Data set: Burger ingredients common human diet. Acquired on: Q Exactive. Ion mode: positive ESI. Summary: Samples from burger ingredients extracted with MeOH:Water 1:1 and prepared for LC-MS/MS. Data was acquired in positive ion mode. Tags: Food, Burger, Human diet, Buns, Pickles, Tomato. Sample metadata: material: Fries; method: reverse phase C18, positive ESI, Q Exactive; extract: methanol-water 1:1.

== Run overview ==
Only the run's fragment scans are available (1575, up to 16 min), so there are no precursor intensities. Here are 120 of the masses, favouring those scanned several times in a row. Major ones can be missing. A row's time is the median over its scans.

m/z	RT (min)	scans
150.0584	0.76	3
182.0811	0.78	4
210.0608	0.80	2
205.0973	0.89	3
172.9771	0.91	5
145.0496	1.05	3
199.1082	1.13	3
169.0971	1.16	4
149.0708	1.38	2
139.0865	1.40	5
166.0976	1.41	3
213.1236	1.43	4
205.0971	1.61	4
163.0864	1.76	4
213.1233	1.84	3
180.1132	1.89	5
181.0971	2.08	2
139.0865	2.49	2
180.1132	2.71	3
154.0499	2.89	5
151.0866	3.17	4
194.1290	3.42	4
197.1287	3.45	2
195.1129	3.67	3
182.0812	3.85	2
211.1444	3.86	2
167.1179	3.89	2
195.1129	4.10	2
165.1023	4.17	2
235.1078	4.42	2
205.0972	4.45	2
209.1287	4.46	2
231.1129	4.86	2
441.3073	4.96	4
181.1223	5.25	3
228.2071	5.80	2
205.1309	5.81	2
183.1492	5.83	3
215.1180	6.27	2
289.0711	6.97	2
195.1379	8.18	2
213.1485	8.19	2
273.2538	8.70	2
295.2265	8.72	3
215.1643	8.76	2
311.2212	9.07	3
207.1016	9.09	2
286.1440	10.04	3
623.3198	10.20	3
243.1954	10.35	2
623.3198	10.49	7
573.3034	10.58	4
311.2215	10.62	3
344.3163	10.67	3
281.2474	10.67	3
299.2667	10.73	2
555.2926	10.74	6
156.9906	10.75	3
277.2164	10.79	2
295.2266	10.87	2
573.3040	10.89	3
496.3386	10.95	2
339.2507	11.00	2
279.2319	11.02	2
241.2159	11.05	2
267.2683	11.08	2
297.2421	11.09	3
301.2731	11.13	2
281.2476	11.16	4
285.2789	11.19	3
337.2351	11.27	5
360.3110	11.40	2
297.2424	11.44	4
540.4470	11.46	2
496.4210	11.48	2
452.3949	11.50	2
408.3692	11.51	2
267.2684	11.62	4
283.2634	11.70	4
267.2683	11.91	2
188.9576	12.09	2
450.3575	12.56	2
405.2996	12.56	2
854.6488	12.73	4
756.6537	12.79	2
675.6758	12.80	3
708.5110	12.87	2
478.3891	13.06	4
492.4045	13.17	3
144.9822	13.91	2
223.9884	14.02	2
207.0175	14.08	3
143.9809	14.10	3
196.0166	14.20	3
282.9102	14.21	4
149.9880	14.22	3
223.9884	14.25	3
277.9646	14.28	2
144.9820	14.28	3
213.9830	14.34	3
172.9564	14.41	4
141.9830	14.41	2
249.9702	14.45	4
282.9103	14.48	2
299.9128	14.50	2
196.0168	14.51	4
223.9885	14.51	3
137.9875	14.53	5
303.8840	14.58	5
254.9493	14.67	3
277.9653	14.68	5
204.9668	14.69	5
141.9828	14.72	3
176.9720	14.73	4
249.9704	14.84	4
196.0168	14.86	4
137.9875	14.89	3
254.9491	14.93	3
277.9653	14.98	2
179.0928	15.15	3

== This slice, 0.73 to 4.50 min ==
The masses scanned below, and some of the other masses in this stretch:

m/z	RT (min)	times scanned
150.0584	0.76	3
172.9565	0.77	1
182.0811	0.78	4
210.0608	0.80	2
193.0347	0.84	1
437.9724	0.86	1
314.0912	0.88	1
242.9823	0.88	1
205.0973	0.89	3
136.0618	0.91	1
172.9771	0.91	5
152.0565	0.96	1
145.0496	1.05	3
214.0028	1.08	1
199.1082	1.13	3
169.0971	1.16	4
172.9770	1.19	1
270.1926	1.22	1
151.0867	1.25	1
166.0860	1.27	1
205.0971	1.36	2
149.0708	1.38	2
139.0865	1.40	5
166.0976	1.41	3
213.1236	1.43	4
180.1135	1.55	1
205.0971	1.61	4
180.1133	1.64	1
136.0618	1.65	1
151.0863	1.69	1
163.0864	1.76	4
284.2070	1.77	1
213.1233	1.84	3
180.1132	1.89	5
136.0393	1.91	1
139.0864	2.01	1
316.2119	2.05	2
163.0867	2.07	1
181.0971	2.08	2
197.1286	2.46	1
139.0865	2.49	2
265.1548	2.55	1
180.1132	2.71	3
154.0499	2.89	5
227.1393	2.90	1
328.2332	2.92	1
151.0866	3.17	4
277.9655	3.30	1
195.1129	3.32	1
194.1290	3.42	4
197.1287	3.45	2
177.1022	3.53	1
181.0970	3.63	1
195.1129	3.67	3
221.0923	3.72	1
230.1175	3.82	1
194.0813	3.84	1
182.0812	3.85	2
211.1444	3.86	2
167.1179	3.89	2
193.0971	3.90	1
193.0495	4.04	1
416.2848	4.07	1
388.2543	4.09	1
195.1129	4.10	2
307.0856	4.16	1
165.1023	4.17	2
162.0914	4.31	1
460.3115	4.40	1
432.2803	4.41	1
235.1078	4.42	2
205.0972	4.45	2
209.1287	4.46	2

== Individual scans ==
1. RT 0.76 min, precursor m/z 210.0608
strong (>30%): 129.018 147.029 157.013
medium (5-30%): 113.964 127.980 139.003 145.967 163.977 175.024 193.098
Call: Tentatively Citric acid, O=C(O)CC(O)(CC(=O)O)C(=O)O (C6H8O7, [M+NH4]+). This scan alone may not settle the call.
Assigned peaks:
- 175.024: C6H7O6+ (loss of H2O + NH3)
- 157.013: C6H5O5+ (loss of 2 H2O + NH3)
- 147.029: C5H7O5+ (loss of CH5NO2)
- 129.018: C5H5O4+
Candidates for C6H8O7 [M+NH4]+, with the chance of each:
- Citric acid, O=C(O)CC(O)(CC(=O)O)C(=O)O 0.54
- other 0.46

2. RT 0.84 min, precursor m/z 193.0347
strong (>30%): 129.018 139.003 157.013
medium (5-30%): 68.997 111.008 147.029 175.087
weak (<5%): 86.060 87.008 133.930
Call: Elutes with scan 1, and together they fit one molecule, C6H8O7, as [M+NH4]+ there and [M+H]+ here. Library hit: Citric acid; C6H8O7; [M+H]+; C(C(=O)O)C(O)(CC(=O)O)C(=O)O.
Assigned peaks:
- 157.013: C6H5O5+ (loss of 2 H2O)
- 147.029: C5H7O5+ (loss of CH2O2)
- 129.018: C5H5O4+ (loss of CH2O2 + H2O)
- 111.008: C5H3O3+
- 87.008: C3H3O3+
- 68.997: C3HO2+

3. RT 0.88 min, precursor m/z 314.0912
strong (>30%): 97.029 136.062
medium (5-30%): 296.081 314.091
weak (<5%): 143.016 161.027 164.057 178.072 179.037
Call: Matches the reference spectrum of 5'-Deoxy-5'-(methylsulfinyl)adenosine. Formula C11H15N5O4S, ion [M+H]+, structure CS(=O)CC1OC(n2cnc3c(N)ncnc32)C(O)C1O.
Assigned peaks:
- 314.091: C11H16N5O4S+ precursor
- 178.072: C7H8N5O+
- 164.057: C6H6N5O+
- 143.016: C6H7O2S+
- 136.062: C5H6N5+ protonated adenine
- 97.029: C5H5O2+

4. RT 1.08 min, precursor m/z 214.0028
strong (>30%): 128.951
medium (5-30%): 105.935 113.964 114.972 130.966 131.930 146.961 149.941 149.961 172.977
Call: Likely inorganic or metal-containing ion.

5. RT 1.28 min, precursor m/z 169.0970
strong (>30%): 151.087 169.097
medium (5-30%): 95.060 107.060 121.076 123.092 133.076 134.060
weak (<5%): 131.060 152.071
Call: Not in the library, but it fragments like 5-acetyl-2,6-dimethyl-2,3-dihydro-1H-pyridin-4-one (CC(=O)C1=C(C)NC(C)CC1=O) offset by +0.9952 = +N -CH. That gives C8H12N2O2 ([M+H]+). The link is tentative.
Assigned peaks:
- 169.097: C8H13N2O2+ precursor
- 152.071: C8H10NO2+ (loss of NH3)
- 151.087: C8H11N2O+ (loss of H2O)
- 134.060: C8H8NO+ (loss of H2O + NH3)
- 133.076: C8H9N2+ (loss of 2 H2O)
- 123.092: C7H11N2+ (loss of CH2O2)
- 121.076: C7H9N2+ (loss of CH4O2)
- 107.060: C6H7N2+ (loss of C2H6O2)
- 95.060: C5H7N2+ (loss of C3H6O2)

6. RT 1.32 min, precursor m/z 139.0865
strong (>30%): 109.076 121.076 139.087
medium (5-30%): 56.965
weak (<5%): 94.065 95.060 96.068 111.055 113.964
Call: Likely formula C7H10N2O ([M+H]+, ion C7H11N2O+).
Assigned peaks:
- 139.087: C7H11N2O+ precursor
- 121.076: C7H9N2+ (loss of H2O)
- 111.055: C5H7N2O+ (loss of C2H4)
- 109.076: C6H9N2+ (loss of CH2O)
Candidates for C7H10N2O [M+H]+, with the chance of each:
- 2-(3-methylpyrazin-2-yl)ethanol, Cc1nccnc1CCO 0.30
- 2-(6-methylpyrazin-2-yl)ethanol, Cc1cncc(CCO)n1 0.21
- 2-(5-methylpyrazin-2-yl)ethanol, Cc1cnc(CCO)cn1 0.05
- 3-(2-methyl-1H-imidazol-5-yl)prop-2-en-1-ol, Cc1ncc(C=CCO)[nH]1 0.03
- other 0.41

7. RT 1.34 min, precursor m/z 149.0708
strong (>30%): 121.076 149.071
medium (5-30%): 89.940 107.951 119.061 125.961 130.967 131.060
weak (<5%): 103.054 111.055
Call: Ion formula C8H9N2O+; adduct and structure open.
Assigned peaks:
- 149.071: C8H9N2O+ precursor
- 131.060: C8H7N2+ (loss of H2O)
- 121.076: C7H9N2+ (loss of CO)
- 119.061: C7H7N2+ (loss of CH2O)
- 111.055: C5H7N2O+ (loss of C3H2)

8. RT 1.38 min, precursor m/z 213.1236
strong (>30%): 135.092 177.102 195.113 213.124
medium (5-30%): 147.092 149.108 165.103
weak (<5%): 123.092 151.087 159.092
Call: Likely formula C10H16N2O3 ([M+H]+, ion C10H17N2O3+).
Assigned peaks:
- 213.124: C10H17N2O3+ precursor
- 195.113: C10H15N2O2+ (loss of H2O)
- 177.102: C10H13N2O+ (loss of 2 H2O)
- 165.103: C9H13N2O+ (loss of CH4O2)
- 159.092: C10H11N2+ (loss of 3 H2O)
- 151.087: C8H11N2O+ (loss of C2H6O2)
- 149.108: C9H13N2+ (loss of CH2O2 + H2O)
- 147.092: C9H11N2+
- 135.092: C8H11N2+ (loss of C2H6O3)
- 123.092: C7H11N2+ (loss of C3H6O3)
Candidates for C10H16N2O3 [M+H]+, with the chance of each:
- Cc1cnc(C)c(CC(O)C(O)CO)n1 (in silico) 0.08
- 4-(5,6-dimethylpyrazin-2-yl)butane-1,2,3-triol, Cc1ncc(CC(O)C(O)CO)nc1C 0.07
- Cc1cnc(CC(O)C(O)CO)c(C)n1 (in silico) 0.04
- other 0.81

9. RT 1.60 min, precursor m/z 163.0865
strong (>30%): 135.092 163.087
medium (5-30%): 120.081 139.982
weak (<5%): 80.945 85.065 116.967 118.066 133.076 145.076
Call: Ion formula C9H11N2O+; adduct and structure open.
Assigned peaks:
- 163.087: C9H11N2O+ precursor
- 145.076: C9H9N2+ (loss of H2O)
- 135.092: C8H11N2+ (loss of CO)
- 133.076: C8H9N2+ (loss of CH2O)
- 120.081: C8H10N+ (loss of HNCO)
- 118.066: C8H8N+ (loss of CH3NO)
- 85.065: C5H9O+ (loss of C4H2N2)

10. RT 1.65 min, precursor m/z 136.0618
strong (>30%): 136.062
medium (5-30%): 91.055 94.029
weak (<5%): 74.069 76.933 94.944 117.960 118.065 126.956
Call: Best ion formula, uncertain: C5H6N5+.

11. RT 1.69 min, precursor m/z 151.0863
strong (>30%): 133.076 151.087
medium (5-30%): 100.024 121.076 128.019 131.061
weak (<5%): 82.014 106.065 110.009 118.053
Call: Ion formula C8H11N2O+; adduct and structure open.
Assigned peaks:
- 151.087: C8H11N2O+ precursor
- 133.076: C8H9N2+ (loss of H2O)
- 121.076: C7H9N2+ (loss of CH2O)
Candidates, with the chance of each:
- Cc1nccnc1C=CCO as [M+H]+ (in silico) 0.11
- 2-[5-(2-hydroxyethyl)pyrazin-2-yl]ethanol, OCCc1cnc(CCO)cn1 as [M+H-H2O]+ 0.07
- 3-(4-methylpyrimidin-2-yl)prop-2-en-1-ol, Cc1ccnc(C=CCO)n1 as [M+H]+ 0.04
- other 0.78

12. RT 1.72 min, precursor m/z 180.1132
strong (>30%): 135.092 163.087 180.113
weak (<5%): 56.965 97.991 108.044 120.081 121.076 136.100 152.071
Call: Ion formula C9H14N3O+; adduct and structure open.
Assigned peaks:
- 180.113: C9H14N3O+ precursor
- 163.087: C9H11N2O+ (loss of NH3)
- 135.092: C8H11N2+ (loss of CH3NO)

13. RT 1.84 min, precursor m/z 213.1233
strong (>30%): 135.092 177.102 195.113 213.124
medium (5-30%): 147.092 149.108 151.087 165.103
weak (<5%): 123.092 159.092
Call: Likely formula C10H16N2O3 ([M+H]+, ion C10H17N2O3+).
Assigned peaks:
- 213.124: C10H17N2O3+ precursor
- 195.113: C10H15N2O2+ (loss of H2O)
- 177.102: C10H13N2O+ (loss of 2 H2O)
- 165.103: C9H13N2O+ (loss of CH4O2)
- 159.092: C10H11N2+ (loss of 3 H2O)
- 151.087: C8H11N2O+ (loss of C2H6O2)
- 149.108: C9H13N2+ (loss of CH2O2 + H2O)
- 147.092: C9H11N2+
- 135.092: C8H11N2+ (loss of C2H6O3)
- 123.092: C7H11N2+ (loss of C3H6O3)
Candidates for C10H16N2O3 [M+H]+, with the chance of each:
- Cc1cnc(C)c(CC(O)C(O)CO)n1 (in silico) 0.08
- 4-(5,6-dimethylpyrazin-2-yl)butane-1,2,3-triol, Cc1ncc(CC(O)C(O)CO)nc1C 0.07
- Cc1cnc(CC(O)C(O)CO)c(C)n1 (in silico) 0.04
- other 0.81

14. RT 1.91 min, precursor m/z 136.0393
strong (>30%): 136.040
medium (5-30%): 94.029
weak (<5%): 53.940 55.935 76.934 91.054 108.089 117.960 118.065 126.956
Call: Ion formula C7H6NO2+; adduct and structure open.
Assigned peaks:
- 136.040: C7H6NO2+ precursor
- 94.029: C5H4NO+ (loss of C2H2O)

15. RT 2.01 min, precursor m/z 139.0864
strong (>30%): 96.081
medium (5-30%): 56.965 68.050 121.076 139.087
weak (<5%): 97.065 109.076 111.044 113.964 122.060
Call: Likely formula C7H10N2O ([M+H]+, ion C7H11N2O+).
Assigned peaks:
- 139.087: C7H11N2O+ precursor
- 122.060: C7H8NO+ (loss of NH3)
- 121.076: C7H9N2+ (loss of H2O)
- 96.081: C6H10N+ (loss of HNCO)
- 68.050: C4H6N+ (loss of C3H5NO)

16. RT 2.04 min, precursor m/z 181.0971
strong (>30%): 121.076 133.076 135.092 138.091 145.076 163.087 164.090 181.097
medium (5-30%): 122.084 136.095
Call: Ion formula C9H13N2O2+; adduct and structure open.
Assigned peaks:
- 181.097: C9H13N2O2+ precursor
- 163.087: C9H11N2O+ (loss of H2O)
- 145.076: C9H9N2+ (loss of 2 H2O)
- 138.091: C8H12NO+ (loss of HNCO)
- 135.092: C8H11N2+ (loss of CH2O2)
- 133.076: C8H9N2+ (loss of CH4O2)
- 122.084: C7H10N2+•
- 121.076: C7H9N2+ (loss of C2H4O2)

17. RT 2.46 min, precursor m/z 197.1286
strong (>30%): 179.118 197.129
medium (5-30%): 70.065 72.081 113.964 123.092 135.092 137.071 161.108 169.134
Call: Ion formula C10H17N2O2+; adduct and structure open.
Assigned peaks:
- 197.129: C10H17N2O2+ precursor
- 179.118: C10H15N2O+ (loss of H2O)
- 169.134: C9H17N2O+ (loss of CO)
- 161.108: C10H13N2+ (loss of 2 H2O)
- 137.071: C7H9N2O+ (loss of C3H8O)
- 135.092: C8H11N2+ (loss of C2H6O2)
- 123.092: C7H11N2+ (loss of C3H6O2)
- 72.081: C4H10N+
- 70.065: C4H8N+

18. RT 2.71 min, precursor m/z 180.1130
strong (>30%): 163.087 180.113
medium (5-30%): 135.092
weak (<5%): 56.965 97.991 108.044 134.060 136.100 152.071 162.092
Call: Ion formula C9H14N3O+; adduct and structure open.
Assigned peaks:
- 180.113: C9H14N3O+ precursor
- 163.087: C9H11N2O+ (loss of NH3)
- 135.092: C8H11N2+ (loss of CH3NO)

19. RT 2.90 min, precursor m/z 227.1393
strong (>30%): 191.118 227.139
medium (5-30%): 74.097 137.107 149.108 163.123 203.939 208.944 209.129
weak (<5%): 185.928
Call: Likely formula C11H18N2O3 ([M+H]+, ion C11H19N2O3+).
Assigned peaks:
- 227.139: C11H19N2O3+ precursor
- 209.129: C11H17N2O2+ (loss of H2O)
- 191.118: C11H15N2O+ (loss of 2 H2O)
- 163.123: C10H15N2+ (loss of CH2O2 + H2O)
- 149.108: C9H13N2+ (loss of C2H6O3)
- 137.107: C8H13N2+ (loss of C3H6O3)
- 74.097: C4H12N+
Candidates for C11H18N2O3 [M+H]+, with the chance of each:
- Cc1nc(C)c(CC(O)C(O)CO)nc1C (in silico) 0.12
- other 0.88

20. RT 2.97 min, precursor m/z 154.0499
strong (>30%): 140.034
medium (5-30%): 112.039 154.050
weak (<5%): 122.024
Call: Likely formula C7H7NO3 ([M+H]+, ion C7H8NO3+).
Assigned peaks:
- 154.050: C7H8NO3+ precursor
- 140.034: C6H6NO3+ (loss of CH2)
- 112.039: C5H6NO2+ (loss of C2H2O)
Candidates for C7H7NO3 [M+H]+, with the chance of each:
- methyl 3-hydroxypyridine-2-carboxylate, COC(=O)c1ncccc1O 0.09
- methyl 5-hydroxypyridine-2-carboxylate, COC(=O)c1ccc(O)cn1 0.03
- other 0.88

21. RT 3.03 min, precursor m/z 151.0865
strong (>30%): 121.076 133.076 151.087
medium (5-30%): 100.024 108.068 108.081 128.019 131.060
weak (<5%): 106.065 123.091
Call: Ion formula C8H11N2O+; adduct and structure open.
Assigned peaks:
- 151.087: C8H11N2O+ precursor
- 133.076: C8H9N2+ (loss of H2O)
- 123.091: C7H11N2+ (loss of CO)
- 121.076: C7H9N2+ (loss of CH2O)
- 108.081: C7H10N+ (loss of HNCO)
- 106.065: C7H8N+ (loss of CH3NO)
Candidates, with the chance of each:
- Cc1nccnc1C=CCO as [M+H]+ (in silico) 0.11
- 2-[5-(2-hydroxyethyl)pyrazin-2-yl]ethanol, OCCc1cnc(CCO)cn1 as [M+H-H2O]+ 0.07
- 3-(4-methylpyrimidin-2-yl)prop-2-en-1-ol, Cc1ccnc(C=CCO)n1 as [M+H]+ 0.04
- other 0.78

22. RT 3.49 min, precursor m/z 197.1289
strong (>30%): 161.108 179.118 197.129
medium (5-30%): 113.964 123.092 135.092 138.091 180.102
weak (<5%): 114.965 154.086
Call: Likely formula C10H16N2O2 ([M+H]+, ion C10H17N2O2+).
Assigned peaks:
- 197.129: C10H17N2O2+ precursor
- 180.102: C10H14NO2+ (loss of NH3)
- 179.118: C10H15N2O+ (loss of H2O)
- 161.108: C10H13N2+ (loss of 2 H2O)
- 138.091: C8H12NO+ (loss of C2H5NO)
- 135.092: C8H11N2+ (loss of C2H6O2)
- 123.092: C7H11N2+ (loss of C3H6O2)

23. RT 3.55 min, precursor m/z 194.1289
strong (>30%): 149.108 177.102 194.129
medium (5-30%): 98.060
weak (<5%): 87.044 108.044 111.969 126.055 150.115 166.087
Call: Ion formula C10H16N3O+; adduct and structure open.
Assigned peaks:
- 194.129: C10H16N3O+ precursor
- 177.102: C10H13N2O+ (loss of NH3)
- 149.108: C9H13N2+ (loss of CH3NO)
- 98.060: C5H8NO+ (loss of C5H8N2)

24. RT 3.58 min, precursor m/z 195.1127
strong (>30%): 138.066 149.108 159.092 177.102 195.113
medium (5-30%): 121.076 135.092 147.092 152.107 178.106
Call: Likely formula C10H14N2O2 ([M+H]+, ion C10H15N2O2+).
Assigned peaks:
- 195.113: C10H15N2O2+ precursor
- 177.102: C10H13N2O+ (loss of H2O)
- 159.092: C10H11N2+ (loss of 2 H2O)
- 152.107: C9H14NO+ (loss of HNCO)
- 149.108: C9H13N2+ (loss of CH2O2)
- 147.092: C9H11N2+ (loss of CH4O2)
- 135.092: C8H11N2+ (loss of C2H4O2)
- 121.076: C7H9N2+ (loss of C3H6O2)
Candidates for C10H14N2O2 [M+H]+, with the chance of each:
- 4-(5,6-dimethylpyrazin-2-yl)but-3-ene-1,2-diol, Cc1ncc(C=CC(O)CO)nc1C 0.07
- Cc1cnc(C=CC(O)CO)c(C)n1 (in silico) 0.04
- other 0.89

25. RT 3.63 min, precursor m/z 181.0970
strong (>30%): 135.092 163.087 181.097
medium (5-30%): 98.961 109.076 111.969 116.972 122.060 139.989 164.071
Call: Ion formula C9H13N2O2+; adduct and structure open.
Assigned peaks:
- 181.097: C9H13N2O2+ precursor
- 164.071: C9H10NO2+ (loss of NH3)
- 163.087: C9H11N2O+ (loss of H2O)
- 135.092: C8H11N2+ (loss of CH2O2)
- 122.060: C7H8NO+ (loss of C2H5NO)
- 109.076: C6H9N2+ (loss of C3H4O2)

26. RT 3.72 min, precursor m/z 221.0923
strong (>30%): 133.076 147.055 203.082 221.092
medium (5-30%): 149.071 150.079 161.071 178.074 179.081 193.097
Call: Likely formula C11H12N2O3 ([M+H]+, ion C11H13N2O3+).
Assigned peaks:
- 221.092: C11H13N2O3+ precursor
- 203.082: C11H11N2O2+ (loss of H2O)
- 193.097: C10H13N2O2+ (loss of CO)
- 179.081: C9H11N2O2+ (loss of C2H2O)
- 178.074: C9H10N2O2+•
- 161.071: C9H9N2O+ (loss of C2H4O2)
- 150.079: C8H10N2O+•
- 149.071: C8H9N2O+ (loss of C3H4O2)
- 147.055: C8H7N2O+ (loss of C3H6O2)
- 133.076: C8H9N2+ (loss of C3H4O3)

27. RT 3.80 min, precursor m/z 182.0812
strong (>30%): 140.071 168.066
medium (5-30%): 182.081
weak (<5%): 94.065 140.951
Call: Likely formula C9H11NO3 ([M+H]+, ion C9H12NO3+).
Assigned peaks:
- 182.081: C9H12NO3+ precursor
- 168.066: C8H10NO3+ (loss of CH2)
- 140.071: C7H10NO2+ (loss of C2H2O)

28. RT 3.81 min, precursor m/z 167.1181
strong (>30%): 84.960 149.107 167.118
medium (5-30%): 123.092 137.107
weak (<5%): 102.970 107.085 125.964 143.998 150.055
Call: Likely formula C9H14N2O ([M+H]+, ion C9H15N2O+). This scan alone may not settle the call.
Assigned peaks:
- 167.118: C9H15N2O+ precursor
- 149.107: C9H13N2+ (loss of H2O)
- 137.107: C8H13N2+ (loss of CH2O)
- 123.092: C7H11N2+ (loss of C2H4O)

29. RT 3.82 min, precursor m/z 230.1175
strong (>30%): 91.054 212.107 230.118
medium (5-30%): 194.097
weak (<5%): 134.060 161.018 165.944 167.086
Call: Likely formula C14H15NO2 ([M+H]+, ion C14H16NO2+).
Assigned peaks:
- 230.118: C14H16NO2+ precursor
- 212.107: C14H14NO+ (loss of H2O)
- 194.097: C14H12N+ (loss of 2 H2O)
- 91.054: C7H7+

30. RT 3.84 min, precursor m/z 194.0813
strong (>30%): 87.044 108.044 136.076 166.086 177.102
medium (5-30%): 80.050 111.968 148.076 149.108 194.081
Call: Ion formula C10H12NO3+; adduct and structure open.
Assigned peaks:
- 194.081: C10H12NO3+ precursor
- 166.086: C9H12NO2+ (loss of CO)
- 148.076: C9H10NO+ (loss of CH2O2)
- 136.076: C8H10NO+ (loss of C2H2O2)
- 108.044: C6H6NO+ (loss of C4H6O2)
- 87.044: C4H7O2+
- 80.050: C5H6N+
Candidates, with the chance of each:
- 4-[2-formyl-5-(hydroxymethyl)pyrrol-1-yl]butanoic acid, O=Cc1ccc(CO)n1CCCC(=O)O as [M+H-H2O]+ 0.49
- CCC1C(=O)OCc2ccc(C=O)n21 as [M+H]+ 0.09
- other 0.42

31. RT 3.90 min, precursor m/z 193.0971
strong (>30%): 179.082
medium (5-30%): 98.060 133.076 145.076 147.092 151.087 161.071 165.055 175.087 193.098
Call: Likely formula C10H12N2O2 ([M+H]+, ion C10H13N2O2+).
Assigned peaks:
- 193.098: C10H13N2O2+ precursor
- 179.082: C9H11N2O2+ (loss of CH2)
- 175.087: C10H11N2O+ (loss of H2O)
- 161.071: C9H9N2O+ (loss of CH4O)
- 151.087: C8H11N2O+ (loss of C2H2O)
- 147.092: C9H11N2+ (loss of CH2O2)
- 145.076: C9H9N2+ (loss of CH4O2)
- 133.076: C8H9N2+ (loss of C2H4O2)
- 98.060: C5H8NO+ (loss of C5H5NO)
Candidates for C10H12N2O2 [M+H]+, with the chance of each:
- methyl 5,6,7,8-tetrahydro-1,5-naphthyridine-2-carboxylate, COC(=O)c1ccc2c(n1)CCCN2 0.14
- methyl 1,2,3,4-tetrahydro-1,7-naphthyridine-6-carboxylate, COC(=O)c1cc2c(cn1)NCCC2 0.10
- methyl 5,6,7,8-tetrahydro-1,8-naphthyridine-2-carboxylate, COC(=O)c1ccc2c(n1)NCCC2 0.07
- methyl 5,6,7,8-tetrahydro-2,7-naphthyridine-3-carboxylate, COC(=O)c1cc2c(cn1)CNCC2 0.05
- methyl 5,6,7,8-tetrahydro-1,7-naphthyridine-2-carboxylate, COC(=O)c1ccc2c(n1)CNCC2 0.04
- other 0.60

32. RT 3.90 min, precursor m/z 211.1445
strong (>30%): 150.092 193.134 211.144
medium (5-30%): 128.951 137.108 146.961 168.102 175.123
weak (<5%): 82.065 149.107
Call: Ion formula C11H19N2O2+; adduct and structure open.
Assigned peaks:
- 211.144: C11H19N2O2+ precursor
- 193.134: C11H17N2O+ (loss of H2O)
- 175.123: C11H15N2+ (loss of 2 H2O)
- 168.102: C9H14NO2+ (loss of C2H5N)
- 150.092: C9H12NO+ (loss of C2H7NO)
- 149.107: C9H13N2+ (loss of C2H6O2)
- 137.108: C8H13N2+ (loss of C3H6O2)
- 82.065: C5H8N+

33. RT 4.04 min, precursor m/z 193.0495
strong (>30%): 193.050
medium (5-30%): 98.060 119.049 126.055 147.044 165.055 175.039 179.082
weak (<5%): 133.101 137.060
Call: Ion formula C10H9O4+; adduct and structure open.
Assigned peaks:
- 193.050: C10H9O4+ precursor
- 175.039: C10H7O3+ (loss of H2O)
- 165.055: C9H9O3+ (loss of CO)
- 147.044: C9H7O2+ (loss of CH2O2)
- 137.060: C8H9O2+ (loss of C2O2)
- 119.049: C8H7O+ (loss of C2H2O3)

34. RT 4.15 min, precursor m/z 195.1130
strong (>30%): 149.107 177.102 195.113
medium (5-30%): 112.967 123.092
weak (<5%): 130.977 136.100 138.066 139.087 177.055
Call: Ion formula C10H15N2O2+; adduct and structure open.
Assigned peaks:
- 195.113: C10H15N2O2+ precursor
- 177.102: C10H13N2O+ (loss of H2O)
- 149.107: C9H13N2+ (loss of CH2O2)
- 123.092: C7H11N2+ (loss of C3H4O2)
Candidates for C10H14N2O2 [M+H]+, with the chance of each:
- 3-ethyl-4-(1H-imidazol-5-ylmethyl)oxolan-2-one, CCC1C(=O)OCC1Cc1cnc[nH]1 0.11
- Laccarin, CC(O)=C1C(O)=NC2C1=NCCC2C 0.07
- 3-(4,5,6,7-tetrahydro-1H-benzimidazol-2-yl)propanoic acid, O=C(O)CCc1nc2c([nH]1)CCCC2 0.04
- other 0.78

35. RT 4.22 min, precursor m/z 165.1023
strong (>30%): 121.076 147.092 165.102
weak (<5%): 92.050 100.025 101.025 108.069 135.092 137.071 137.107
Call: Ion formula C9H13N2O+; adduct and structure open.
Assigned peaks:
- 165.102: C9H13N2O+ precursor
- 147.092: C9H11N2+ (loss of H2O)
- 121.076: C7H9N2+ (loss of C2H4O)

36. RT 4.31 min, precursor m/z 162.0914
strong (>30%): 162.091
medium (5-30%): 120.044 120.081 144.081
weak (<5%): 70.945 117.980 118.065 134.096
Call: Ion formula C10H12NO+; adduct and structure open.
Assigned peaks:
- 162.091: C10H12NO+ precursor
- 144.081: C10H10N+ (loss of H2O)
- 134.096: C9H12N+ (loss of CO)
- 120.081: C8H10N+ (loss of C2H2O)
- 120.044: C7H6NO+ (loss of C3H6)
- 118.065: C8H8N+ (loss of C2H4O)

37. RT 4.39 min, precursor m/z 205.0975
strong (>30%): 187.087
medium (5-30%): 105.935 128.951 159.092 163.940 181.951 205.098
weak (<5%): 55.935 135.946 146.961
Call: Likely formula C11H12N2O2 ([M+H]+, ion C11H13N2O2+).
Assigned peaks:
- 205.098: C11H13N2O2+ precursor
- 187.087: C11H11N2O+ (loss of H2O)
- 159.092: C10H11N2+ (loss of CH2O2)
Candidates for C11H12N2O2 [M+H]+, with the chance of each:
- 4-(1H-benzimidazol-2-yl)butanoic acid, O=C(O)CCCc1nc2ccccc2[nH]1 0.26
- 4-(1H-pyrrolo[3,2-c]pyridin-4-yl)butanoic acid, O=C(O)CCCc1nccc2[nH]ccc12 0.04
- other 0.70

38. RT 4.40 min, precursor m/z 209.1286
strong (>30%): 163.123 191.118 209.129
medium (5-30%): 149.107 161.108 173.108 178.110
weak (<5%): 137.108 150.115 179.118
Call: Ion formula C11H17N2O2+; adduct and structure open.
Assigned peaks:
- 209.129: C11H17N2O2+ precursor
- 191.118: C11H15N2O+ (loss of H2O)
- 179.118: C10H15N2O+ (loss of CH2O)
- 178.110: C10H14N2O+•
- 173.108: C11H13N2+ (loss of 2 H2O)
- 163.123: C10H15N2+ (loss of CH2O2)
- 161.108: C10H13N2+ (loss of CH4O2)
- 149.107: C9H13N2+ (loss of C2H4O2)
- 137.108: C8H13N2+ (loss of C3H4O2)

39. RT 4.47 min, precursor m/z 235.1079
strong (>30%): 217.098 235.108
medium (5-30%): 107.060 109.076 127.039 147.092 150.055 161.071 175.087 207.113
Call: Likely formula C12H14N2O3 ([M+H]+, ion C12H15N2O3+).
Assigned peaks:
- 235.108: C12H15N2O3+ precursor
- 217.098: C12H13N2O2+ (loss of H2O)
- 207.113: C11H15N2O2+ (loss of CO)
- 175.087: C10H11N2O+ (loss of C2H4O2)
- 161.071: C9H9N2O+ (loss of C3H6O2)
- 150.055: C8H8NO2+ (loss of C4H7NO)
- 147.092: C9H11N2+ (loss of C3H4O3)
- 127.039: C6H7O3+
- 109.076: C6H9N2+
- 107.060: C6H7N2+

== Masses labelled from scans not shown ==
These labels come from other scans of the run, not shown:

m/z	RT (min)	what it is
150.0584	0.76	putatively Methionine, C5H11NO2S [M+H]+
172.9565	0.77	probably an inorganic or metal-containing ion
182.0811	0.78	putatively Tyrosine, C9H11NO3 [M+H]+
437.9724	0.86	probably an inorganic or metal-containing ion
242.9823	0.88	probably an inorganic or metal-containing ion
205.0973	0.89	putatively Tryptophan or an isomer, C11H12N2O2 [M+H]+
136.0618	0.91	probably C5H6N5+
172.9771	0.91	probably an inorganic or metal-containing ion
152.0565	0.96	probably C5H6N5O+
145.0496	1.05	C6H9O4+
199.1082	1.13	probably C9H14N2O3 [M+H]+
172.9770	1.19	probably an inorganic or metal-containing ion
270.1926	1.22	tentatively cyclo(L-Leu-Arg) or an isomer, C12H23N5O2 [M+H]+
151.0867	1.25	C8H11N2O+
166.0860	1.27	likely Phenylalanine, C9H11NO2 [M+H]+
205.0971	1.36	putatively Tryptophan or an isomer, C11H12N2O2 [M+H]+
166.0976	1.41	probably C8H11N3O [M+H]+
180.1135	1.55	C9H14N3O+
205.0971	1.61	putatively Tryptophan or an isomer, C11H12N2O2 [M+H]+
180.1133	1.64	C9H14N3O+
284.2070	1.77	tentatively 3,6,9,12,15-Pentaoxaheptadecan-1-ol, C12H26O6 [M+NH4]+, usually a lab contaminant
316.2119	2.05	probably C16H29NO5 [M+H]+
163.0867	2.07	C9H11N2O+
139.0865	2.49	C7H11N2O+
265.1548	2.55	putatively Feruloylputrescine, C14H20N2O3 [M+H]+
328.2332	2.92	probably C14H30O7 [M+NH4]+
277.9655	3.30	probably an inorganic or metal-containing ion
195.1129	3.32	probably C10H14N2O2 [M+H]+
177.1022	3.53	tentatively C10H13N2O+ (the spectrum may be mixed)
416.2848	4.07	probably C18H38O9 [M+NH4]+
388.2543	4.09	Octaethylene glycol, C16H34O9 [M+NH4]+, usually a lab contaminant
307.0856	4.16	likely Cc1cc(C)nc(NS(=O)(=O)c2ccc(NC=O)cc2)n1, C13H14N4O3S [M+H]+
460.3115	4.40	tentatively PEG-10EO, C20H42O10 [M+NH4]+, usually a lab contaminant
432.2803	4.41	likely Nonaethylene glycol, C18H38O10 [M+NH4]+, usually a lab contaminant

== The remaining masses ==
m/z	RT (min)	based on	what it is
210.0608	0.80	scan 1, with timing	probably [M+NH4]+ of the molecule that gives 193.0347 (putatively Citric acid)
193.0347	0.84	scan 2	putatively Citric acid, C6H8O7 [M+H]+
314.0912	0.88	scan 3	putatively 5'-Deoxy-5'-(methylsulfinyl)adenosine, C11H15N5O4S [M+H]+
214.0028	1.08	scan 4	probably an inorganic or metal-containing ion
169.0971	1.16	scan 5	probably C8H12N2O2 [M+H]+
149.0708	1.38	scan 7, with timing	probably [M+H-NH3]+ of the molecule that gives 166.0976 (C8H11N3O)
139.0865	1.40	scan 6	probably C7H10N2O [M+H]+
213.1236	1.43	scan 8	probably C10H16N2O3 [M+H]+
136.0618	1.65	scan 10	tentatively C5H6N5+
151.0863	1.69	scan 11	C8H11N2O+
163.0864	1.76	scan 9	C9H11N2O+
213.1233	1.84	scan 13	probably C10H16N2O3 [M+H]+
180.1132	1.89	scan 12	C9H14N3O+
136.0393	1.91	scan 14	C7H6NO2+
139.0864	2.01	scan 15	probably C7H10N2O [M+H]+
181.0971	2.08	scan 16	C9H13N2O2+
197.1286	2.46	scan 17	C10H17N2O2+
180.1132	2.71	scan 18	C9H14N3O+
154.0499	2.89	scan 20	probably C7H7NO3 [M+H]+
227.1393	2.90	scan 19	probably C11H18N2O3 [M+H]+
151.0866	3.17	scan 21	C8H11N2O+
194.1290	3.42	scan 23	C10H16N3O+
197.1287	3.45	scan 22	probably C10H16N2O2 [M+H]+
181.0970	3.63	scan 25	C9H13N2O2+
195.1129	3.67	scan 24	probably C10H14N2O2 [M+H]+
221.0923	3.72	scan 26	probably C11H12N2O3 [M+H]+
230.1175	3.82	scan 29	probably C14H15NO2 [M+H]+
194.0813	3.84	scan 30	C10H12NO3+
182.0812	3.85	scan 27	probably C9H11NO3 [M+H]+
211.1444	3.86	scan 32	C11H19N2O2+
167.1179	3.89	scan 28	probably C9H14N2O [M+H]+
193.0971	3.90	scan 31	probably C10H12N2O2 [M+H]+
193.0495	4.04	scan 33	C10H9O4+
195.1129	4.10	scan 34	C10H15N2O2+
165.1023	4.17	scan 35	C9H13N2O+
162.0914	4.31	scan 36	C10H12NO+
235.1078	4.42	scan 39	probably C12H14N2O3 [M+H]+
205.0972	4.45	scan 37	probably C11H12N2O2 [M+H]+
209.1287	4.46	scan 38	C11H17N2O2+

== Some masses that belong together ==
- At 0.84 min, 2 masses probably come from one molecule, putatively Citric acid (C6H8O7): 193.0347 [M+H]+ and 210.0608 [M+NH4]+.
- At 1.41 min, 2 masses probably come from one molecule, C8H11N3O: 166.0976 [M+H]+ and 149.0708 [M+H-NH3]+.